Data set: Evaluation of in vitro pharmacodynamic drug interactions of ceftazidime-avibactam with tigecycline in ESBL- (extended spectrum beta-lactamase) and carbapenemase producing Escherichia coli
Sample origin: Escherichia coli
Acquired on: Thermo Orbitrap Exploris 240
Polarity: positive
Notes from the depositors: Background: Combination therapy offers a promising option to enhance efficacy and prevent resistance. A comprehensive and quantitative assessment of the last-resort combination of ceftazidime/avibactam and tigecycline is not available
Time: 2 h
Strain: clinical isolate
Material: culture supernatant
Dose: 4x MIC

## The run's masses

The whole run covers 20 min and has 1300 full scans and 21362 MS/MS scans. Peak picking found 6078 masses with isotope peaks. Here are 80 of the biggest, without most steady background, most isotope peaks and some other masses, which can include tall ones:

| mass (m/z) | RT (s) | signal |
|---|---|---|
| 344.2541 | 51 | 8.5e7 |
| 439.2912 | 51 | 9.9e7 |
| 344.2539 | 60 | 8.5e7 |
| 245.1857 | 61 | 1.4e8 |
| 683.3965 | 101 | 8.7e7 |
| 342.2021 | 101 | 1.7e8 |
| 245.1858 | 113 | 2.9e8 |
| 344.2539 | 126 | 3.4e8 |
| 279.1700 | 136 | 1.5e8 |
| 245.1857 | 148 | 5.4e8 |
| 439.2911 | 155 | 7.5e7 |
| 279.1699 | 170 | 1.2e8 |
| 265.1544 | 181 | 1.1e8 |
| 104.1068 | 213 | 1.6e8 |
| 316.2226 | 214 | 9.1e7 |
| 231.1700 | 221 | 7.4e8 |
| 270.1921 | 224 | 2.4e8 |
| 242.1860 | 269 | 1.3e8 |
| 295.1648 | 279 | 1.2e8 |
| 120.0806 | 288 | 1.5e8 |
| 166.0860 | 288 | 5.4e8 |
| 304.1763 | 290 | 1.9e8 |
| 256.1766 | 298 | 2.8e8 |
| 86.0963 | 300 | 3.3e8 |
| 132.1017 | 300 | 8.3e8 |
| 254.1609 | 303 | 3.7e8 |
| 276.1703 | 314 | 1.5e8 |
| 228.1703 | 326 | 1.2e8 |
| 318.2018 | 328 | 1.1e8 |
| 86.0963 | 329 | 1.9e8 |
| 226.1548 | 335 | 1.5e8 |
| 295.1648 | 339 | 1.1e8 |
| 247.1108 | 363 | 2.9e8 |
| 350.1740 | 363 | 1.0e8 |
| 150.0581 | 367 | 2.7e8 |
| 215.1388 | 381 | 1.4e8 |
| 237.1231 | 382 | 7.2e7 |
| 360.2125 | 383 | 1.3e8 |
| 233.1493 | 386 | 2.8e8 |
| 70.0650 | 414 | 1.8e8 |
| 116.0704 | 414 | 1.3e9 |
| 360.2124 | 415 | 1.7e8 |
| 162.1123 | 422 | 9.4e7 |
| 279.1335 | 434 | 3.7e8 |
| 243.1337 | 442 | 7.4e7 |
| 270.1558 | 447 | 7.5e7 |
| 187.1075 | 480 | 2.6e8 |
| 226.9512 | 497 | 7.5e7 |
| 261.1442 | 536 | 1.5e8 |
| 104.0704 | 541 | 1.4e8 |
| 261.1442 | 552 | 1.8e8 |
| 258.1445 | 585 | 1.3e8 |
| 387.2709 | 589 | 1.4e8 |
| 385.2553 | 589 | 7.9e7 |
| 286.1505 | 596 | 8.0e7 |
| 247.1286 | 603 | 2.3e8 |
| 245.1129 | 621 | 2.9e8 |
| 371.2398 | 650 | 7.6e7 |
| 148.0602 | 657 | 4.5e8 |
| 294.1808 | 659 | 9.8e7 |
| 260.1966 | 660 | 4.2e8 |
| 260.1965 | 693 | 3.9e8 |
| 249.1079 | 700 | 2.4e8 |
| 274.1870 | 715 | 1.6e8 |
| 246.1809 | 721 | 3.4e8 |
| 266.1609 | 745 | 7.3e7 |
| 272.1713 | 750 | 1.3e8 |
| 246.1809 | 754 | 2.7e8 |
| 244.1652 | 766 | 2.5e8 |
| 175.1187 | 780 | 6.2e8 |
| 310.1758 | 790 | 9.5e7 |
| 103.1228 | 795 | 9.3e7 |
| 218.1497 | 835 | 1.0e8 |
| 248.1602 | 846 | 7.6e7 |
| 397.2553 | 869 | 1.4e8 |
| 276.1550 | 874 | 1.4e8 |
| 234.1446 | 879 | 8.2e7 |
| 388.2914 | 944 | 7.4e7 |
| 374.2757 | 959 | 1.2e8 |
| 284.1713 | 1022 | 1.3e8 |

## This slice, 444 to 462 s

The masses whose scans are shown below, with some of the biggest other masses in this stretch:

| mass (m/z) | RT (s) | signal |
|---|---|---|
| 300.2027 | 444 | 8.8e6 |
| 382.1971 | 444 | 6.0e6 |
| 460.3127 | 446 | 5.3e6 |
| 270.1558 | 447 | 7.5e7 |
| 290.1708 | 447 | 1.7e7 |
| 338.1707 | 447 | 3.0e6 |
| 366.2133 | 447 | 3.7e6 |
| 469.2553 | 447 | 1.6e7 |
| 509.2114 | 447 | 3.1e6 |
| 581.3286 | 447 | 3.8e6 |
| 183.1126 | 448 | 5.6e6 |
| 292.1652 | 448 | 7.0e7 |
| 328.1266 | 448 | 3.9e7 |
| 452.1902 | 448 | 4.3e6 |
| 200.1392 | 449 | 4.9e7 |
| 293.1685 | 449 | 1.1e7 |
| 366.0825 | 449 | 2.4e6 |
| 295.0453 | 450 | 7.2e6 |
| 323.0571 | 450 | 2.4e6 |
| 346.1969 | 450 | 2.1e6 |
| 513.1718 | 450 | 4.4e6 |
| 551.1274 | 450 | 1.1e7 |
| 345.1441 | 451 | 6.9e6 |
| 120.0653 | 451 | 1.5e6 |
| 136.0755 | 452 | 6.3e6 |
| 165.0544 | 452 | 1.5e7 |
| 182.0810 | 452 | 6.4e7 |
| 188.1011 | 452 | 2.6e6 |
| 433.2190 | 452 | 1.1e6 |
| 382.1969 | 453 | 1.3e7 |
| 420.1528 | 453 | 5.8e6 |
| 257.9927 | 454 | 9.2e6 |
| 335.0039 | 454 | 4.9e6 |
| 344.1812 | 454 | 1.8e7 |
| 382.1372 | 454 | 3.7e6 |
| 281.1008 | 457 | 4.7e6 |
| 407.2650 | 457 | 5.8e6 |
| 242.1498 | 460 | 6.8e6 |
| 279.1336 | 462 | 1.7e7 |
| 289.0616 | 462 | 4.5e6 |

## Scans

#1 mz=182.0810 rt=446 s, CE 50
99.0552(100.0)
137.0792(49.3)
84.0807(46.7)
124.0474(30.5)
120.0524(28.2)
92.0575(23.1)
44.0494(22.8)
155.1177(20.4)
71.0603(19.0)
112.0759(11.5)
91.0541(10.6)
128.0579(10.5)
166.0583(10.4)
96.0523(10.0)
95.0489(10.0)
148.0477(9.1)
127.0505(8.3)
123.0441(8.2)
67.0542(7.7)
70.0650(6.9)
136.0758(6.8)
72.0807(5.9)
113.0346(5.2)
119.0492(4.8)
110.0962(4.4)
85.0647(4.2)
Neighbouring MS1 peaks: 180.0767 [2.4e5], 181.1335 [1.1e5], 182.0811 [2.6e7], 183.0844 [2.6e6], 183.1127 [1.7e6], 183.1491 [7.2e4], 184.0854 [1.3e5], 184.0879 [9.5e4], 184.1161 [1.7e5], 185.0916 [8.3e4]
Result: The ion is C9H12NO3+. May be an in-source fragment. Much of the strong signal is not assigned to this ion.

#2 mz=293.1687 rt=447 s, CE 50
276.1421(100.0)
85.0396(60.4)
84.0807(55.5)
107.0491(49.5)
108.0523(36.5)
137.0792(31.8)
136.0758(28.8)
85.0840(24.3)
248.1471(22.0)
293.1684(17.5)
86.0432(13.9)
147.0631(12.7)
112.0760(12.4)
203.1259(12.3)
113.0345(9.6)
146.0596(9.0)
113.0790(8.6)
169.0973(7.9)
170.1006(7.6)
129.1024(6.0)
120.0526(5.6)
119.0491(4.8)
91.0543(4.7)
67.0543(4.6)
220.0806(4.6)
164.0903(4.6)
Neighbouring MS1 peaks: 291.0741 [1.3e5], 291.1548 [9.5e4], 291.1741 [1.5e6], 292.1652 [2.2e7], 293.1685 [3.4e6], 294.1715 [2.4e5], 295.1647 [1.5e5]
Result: Ion C15H22N3O3+, likely [M+H]+ of C15H21N3O3; structure open. The selected precursor is its M+1 isotope peak.

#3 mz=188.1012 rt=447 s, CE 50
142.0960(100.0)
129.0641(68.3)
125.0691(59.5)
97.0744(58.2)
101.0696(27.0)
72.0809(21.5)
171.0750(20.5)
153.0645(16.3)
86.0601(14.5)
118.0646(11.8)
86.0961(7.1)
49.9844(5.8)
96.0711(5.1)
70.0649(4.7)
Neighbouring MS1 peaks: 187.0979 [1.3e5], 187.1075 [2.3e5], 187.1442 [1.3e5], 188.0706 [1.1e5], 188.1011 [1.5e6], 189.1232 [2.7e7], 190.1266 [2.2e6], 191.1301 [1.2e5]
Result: Losses from the precursor: NH3 to 171.0750, H2O + NH3 to 153.0645, CH2O2 to 142.0960. By mass alone: 86.0961 C5H12N+, 86.0601 C4H8NO+, 72.0809 C4H10N+. No confident formula. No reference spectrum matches.

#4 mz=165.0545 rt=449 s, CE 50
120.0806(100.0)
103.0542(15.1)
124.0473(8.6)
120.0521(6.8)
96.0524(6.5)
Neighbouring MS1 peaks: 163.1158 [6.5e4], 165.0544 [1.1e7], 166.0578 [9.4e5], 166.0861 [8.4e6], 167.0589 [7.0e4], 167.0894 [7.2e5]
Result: By mass alone: 103.0542 C8H7+. No confident formula. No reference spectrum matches.

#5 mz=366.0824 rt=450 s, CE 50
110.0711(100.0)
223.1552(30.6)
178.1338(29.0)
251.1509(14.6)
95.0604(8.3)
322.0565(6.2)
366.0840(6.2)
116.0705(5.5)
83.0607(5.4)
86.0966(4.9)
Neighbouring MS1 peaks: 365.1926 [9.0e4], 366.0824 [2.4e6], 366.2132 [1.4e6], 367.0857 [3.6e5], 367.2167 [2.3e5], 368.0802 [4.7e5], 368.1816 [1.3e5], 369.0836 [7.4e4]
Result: By mass alone: 116.0705 C5H10NO2+, 110.0711 C5H8N3+, 95.0604 C5H7N2+, 83.0607 C4H7N2+. Possible markers: 110.0711 (histidine immonium). No confident formula. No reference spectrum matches.

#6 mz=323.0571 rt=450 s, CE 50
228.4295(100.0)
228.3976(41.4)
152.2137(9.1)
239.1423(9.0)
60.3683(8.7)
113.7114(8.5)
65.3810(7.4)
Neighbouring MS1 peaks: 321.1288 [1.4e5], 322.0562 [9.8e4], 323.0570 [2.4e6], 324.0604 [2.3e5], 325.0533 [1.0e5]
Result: The ion is C11H16KN4O3S+. Another ion of the same compound would help confirm this. Much of the strong signal is not assigned to this ion.

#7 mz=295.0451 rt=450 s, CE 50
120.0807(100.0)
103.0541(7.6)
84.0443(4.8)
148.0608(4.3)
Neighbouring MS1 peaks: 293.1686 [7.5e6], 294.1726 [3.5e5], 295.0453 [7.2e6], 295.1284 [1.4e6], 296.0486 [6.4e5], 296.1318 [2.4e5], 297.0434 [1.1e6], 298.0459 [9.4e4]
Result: By mass alone: 103.0541 C8H7+. Ranked ion formulas (unconfirmed): C10H11F3N2O3P+ 0.18. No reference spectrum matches.

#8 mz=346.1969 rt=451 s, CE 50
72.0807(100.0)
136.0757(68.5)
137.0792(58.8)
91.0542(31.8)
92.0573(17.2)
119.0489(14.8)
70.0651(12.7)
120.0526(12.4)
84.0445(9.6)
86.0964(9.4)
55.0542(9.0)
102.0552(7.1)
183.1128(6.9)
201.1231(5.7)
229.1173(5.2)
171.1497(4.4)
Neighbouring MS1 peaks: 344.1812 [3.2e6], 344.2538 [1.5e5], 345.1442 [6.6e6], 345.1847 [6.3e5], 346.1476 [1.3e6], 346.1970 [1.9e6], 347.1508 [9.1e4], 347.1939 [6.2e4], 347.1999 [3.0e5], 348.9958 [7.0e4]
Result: Tentatively Glu-Val-Val, CC(C)C(NC(=O)C(NC(=O)C(N)CCC(=O)O)C(C)C)C(=O)O or a related isomer (C15H27N3O6, [M+H]+).
Fragment ions: 229.1173: C10H17N2O4+ | 201.1231: C9H17N2O3+ | 183.1128: C9H15N2O2+ | 171.1497: C9H19N2O+ | 136.0757: C8H10NO+ | 119.0489: C8H7O+ | 102.0552: C4H8NO2+ | 91.0542: C7H7+ | 86.0964: C5H12N+ | 84.0445: C4H6NO+ | 72.0807: C4H10N+ | 70.0651: C4H8N+ | 55.0542: C4H7+
Chance of each structure for C15H27N3O6 [M+H]+: Glu-Val-Val, CC(C)C(NC(=O)C(NC(=O)C(N)CCC(=O)O)C(C)C)C(=O)O, p=0.09 | Val-Glu-Val, CC(C)C(N)C(=O)NC(CCC(=O)O)C(=O)NC(C(=O)O)C(C)C, p=0.08 | Val-Val-Glu, CC(C)C(N)C(=O)NC(C(=O)NC(CCC(=O)O)C(=O)O)C(C)C, p=0.04 | not listed, p=0.79

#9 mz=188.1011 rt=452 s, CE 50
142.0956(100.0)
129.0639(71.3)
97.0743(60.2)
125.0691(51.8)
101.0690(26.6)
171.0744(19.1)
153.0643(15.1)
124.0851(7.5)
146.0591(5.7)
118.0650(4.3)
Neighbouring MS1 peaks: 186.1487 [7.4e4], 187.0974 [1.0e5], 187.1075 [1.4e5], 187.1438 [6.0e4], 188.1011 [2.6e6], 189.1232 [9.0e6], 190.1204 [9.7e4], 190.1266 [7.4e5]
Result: Losses from the precursor: NH3 to 171.0744, H2O + NH3 to 153.0643, CH2O2 to 142.0956. No confident formula. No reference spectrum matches.

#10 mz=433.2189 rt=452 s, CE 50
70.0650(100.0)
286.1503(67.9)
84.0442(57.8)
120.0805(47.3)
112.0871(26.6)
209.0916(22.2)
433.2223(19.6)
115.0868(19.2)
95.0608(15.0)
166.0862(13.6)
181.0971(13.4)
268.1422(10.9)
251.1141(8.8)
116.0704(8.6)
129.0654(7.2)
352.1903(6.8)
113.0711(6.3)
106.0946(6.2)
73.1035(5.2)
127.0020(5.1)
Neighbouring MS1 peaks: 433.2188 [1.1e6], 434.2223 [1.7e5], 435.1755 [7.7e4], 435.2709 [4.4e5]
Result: Ion C20H29N6O5+, likely [M+H]+ of C20H28N6O5; structure open.
Fragment ions: 433.2223: precursor | 286.1503: C11H20N5O4+ | 251.1141: C11H15N4O3+ | 209.0916: C10H13N2O3+ | 181.0971: C9H13N2O2+ | 166.0862: C9H12NO2+ | 129.0654: C5H9N2O2+ | 127.0020: C5H3O4+ | 120.0805: C8H10N+ | 116.0704: C5H10NO2+ | 115.0868: C5H11N2O+ | 113.0711: C5H9N2O+ | 112.0871: C5H10N3+ | 95.0608: C5H7N2+ | 84.0442: C4H6NO+ | 70.0650: C4H8N+
Chance of each structure for C20H28N6O5 [M+H]+: N=C(N)NCCCC(NC(=O)C1CCC(=O)N1)C(=O)NC(Cc1ccccc1)C(=O)O (in silico), p=0.13 | not listed, p=0.87

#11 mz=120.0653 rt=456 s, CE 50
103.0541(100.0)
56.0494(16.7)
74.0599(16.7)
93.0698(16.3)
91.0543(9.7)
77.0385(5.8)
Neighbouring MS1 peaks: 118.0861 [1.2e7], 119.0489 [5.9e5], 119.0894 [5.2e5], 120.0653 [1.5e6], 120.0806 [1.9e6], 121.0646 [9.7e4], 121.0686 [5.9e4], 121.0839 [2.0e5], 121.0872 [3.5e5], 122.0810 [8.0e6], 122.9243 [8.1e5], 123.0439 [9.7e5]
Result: The ion is C4H10NO3+. The spectrum may be mixed.

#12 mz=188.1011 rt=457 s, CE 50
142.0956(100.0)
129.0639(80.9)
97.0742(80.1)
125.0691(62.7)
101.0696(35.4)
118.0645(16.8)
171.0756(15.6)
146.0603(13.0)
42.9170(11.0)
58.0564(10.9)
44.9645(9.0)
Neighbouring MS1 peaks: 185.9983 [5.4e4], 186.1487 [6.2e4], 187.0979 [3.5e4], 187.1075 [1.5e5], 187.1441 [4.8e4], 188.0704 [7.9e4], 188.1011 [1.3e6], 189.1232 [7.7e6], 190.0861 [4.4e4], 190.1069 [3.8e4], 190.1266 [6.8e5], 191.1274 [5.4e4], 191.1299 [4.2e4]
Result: Losses from the precursor: NH3 to 171.0756, CH2O2 to 142.0956. No confident formula. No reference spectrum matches.

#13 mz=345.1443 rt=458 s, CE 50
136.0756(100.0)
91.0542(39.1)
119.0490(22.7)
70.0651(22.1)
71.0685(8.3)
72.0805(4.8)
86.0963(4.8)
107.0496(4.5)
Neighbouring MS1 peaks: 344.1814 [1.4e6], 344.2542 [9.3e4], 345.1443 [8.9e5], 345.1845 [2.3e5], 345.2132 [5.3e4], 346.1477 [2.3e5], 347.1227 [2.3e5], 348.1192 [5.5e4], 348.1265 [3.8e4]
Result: Likely Tyr-Tyr, NC(Cc1ccc(O)cc1)C(=O)NC(Cc1ccc(O)cc1)C(=O)O or a close isomer (C18H20N2O5, [M+H]+).
Fragment ions: 136.0756: C8H10NO+ | 119.0490: C8H7O+ | 107.0496: C7H7O+ | 91.0542: C7H7+ | 86.0963: C5H12N+ | 72.0805: C4H10N+ | 70.0651: C4H8N+

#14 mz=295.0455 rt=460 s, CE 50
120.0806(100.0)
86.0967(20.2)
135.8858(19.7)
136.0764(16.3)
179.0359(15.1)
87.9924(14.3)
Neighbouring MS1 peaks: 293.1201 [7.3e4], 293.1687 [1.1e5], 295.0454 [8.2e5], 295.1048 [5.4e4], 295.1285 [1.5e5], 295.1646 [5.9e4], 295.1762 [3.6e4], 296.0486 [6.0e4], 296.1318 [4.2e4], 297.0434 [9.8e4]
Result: By mass alone: 86.0967 C5H12N+. Possible markers: 86.0967 (leucine or isoleucine immonium). No confident formula. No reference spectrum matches.

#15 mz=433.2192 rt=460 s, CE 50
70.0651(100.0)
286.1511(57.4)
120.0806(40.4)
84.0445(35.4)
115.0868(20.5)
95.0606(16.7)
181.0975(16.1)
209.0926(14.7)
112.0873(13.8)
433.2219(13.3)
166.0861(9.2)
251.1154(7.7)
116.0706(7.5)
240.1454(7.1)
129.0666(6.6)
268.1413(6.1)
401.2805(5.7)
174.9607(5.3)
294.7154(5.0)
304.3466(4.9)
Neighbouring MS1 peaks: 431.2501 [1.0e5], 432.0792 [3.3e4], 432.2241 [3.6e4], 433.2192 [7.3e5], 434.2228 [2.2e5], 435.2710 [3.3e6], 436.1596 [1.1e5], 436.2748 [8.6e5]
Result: Ion C20H29N6O5+, likely [M+H]+ of C20H28N6O5; structure open. Class: Polypeptides.
Fragment ions: 433.2219: precursor | 286.1511: C11H20N5O4+ | 240.1454: C10H18N5O2+ | 209.0926: C10H13N2O3+ | 181.0975: C9H13N2O2+ | 166.0861: C9H12NO2+ | 129.0666: C5H9N2O2+ | 120.0806: C8H10N+ | 116.0706: C5H10NO2+ | 115.0868: C5H11N2O+ | 112.0873: C5H10N3+ | 95.0606: C5H7N2+ | 84.0445: C4H6NO+ | 70.0651: C4H8N+
Chance of each structure for C20H28N6O5 [M+H]+: N=C(N)NCCCC(NC(=O)C1CCC(=O)N1)C(=O)NC(Cc1ccccc1)C(=O)O (in silico), p=0.13 | not listed, p=0.87

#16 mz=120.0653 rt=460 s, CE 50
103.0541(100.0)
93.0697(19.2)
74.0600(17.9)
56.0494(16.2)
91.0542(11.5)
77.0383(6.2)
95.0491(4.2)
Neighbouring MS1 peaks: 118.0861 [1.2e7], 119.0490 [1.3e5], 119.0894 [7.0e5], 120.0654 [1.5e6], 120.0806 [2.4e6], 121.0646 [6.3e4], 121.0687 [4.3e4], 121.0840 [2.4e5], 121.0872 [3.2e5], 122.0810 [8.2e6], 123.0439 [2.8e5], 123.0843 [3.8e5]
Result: The ion is C4H10NO3+. The spectrum may be mixed.

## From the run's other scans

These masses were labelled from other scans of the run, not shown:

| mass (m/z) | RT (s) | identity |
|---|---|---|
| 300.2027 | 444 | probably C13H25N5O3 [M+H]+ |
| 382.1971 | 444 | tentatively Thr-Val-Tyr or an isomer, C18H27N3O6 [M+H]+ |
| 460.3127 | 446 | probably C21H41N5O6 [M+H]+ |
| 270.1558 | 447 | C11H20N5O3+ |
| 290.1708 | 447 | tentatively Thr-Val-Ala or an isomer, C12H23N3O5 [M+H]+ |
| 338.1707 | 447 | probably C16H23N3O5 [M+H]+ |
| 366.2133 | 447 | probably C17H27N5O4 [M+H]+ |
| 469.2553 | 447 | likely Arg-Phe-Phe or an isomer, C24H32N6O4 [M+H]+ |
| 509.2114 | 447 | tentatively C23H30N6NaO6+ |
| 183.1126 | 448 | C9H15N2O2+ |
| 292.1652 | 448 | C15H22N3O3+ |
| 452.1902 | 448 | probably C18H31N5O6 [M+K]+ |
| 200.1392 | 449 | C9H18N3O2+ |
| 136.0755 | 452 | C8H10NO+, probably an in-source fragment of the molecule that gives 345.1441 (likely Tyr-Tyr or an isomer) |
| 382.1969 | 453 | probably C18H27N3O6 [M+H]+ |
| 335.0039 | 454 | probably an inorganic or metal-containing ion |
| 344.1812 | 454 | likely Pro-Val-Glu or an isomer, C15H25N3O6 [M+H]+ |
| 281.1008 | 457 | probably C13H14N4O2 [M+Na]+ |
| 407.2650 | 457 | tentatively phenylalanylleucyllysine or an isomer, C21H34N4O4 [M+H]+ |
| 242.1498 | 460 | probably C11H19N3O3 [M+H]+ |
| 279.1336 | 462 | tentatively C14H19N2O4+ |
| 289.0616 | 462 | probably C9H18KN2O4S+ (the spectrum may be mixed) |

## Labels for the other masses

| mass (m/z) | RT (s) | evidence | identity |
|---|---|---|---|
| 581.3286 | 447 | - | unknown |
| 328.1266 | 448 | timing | probably [M+K]+ of the molecule that gives 290.1708 (tentatively Thr-Val-Ala or an isomer) |
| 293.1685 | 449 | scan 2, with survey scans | probably an isotope peak of 292.1652 |
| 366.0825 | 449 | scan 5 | unknown |
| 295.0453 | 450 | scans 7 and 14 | unknown |
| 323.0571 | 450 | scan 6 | probably C11H16KN4O3S+ (the spectrum may be mixed) |
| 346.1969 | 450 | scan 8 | tentatively Glu-Val-Val or an isomer, C15H27N3O6 [M+H]+ |
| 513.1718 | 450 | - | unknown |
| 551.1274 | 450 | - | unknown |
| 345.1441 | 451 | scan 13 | likely Tyr-Tyr or an isomer, C18H20N2O5 [M+H]+ |
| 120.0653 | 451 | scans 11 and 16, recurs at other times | probably C4H10NO3+ (the spectrum may be mixed) (perhaps background, or a peak's tail) |
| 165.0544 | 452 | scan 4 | unknown |
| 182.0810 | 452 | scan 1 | probably C9H12NO3+ (the spectrum may be mixed) |
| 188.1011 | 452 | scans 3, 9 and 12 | unknown |
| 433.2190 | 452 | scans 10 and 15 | probably C20H28N6O5 [M+H]+ |
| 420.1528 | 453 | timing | probably [M+K]+ of the molecule that gives 382.1969 (C18H27N3O6) |
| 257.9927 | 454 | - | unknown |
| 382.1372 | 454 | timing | probably [M+K]+ of the molecule that gives 344.1812 (likely Pro-Val-Glu or an isomer) |

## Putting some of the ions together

- At 447 s, 2 masses probably come from one molecule, tentatively Thr-Val-Ala or an isomer (C12H23N3O5): 290.1708 [M+H]+ and 328.1266 [M+K]+.
- At 451 s, 2 masses probably come from one molecule, likely Tyr-Tyr or an isomer (C18H20N2O5): 345.1441 [M+H]+ and 136.0755 fragment.
- At 453 s, 2 masses probably come from one molecule, C18H27N3O6: 382.1969 [M+H]+ and 420.1528 [M+K]+.
- At 454 s, 2 masses probably come from one molecule, likely Pro-Val-Glu or an isomer (C15H25N3O6): 344.1812 [M+H]+ and 382.1372 [M+K]+.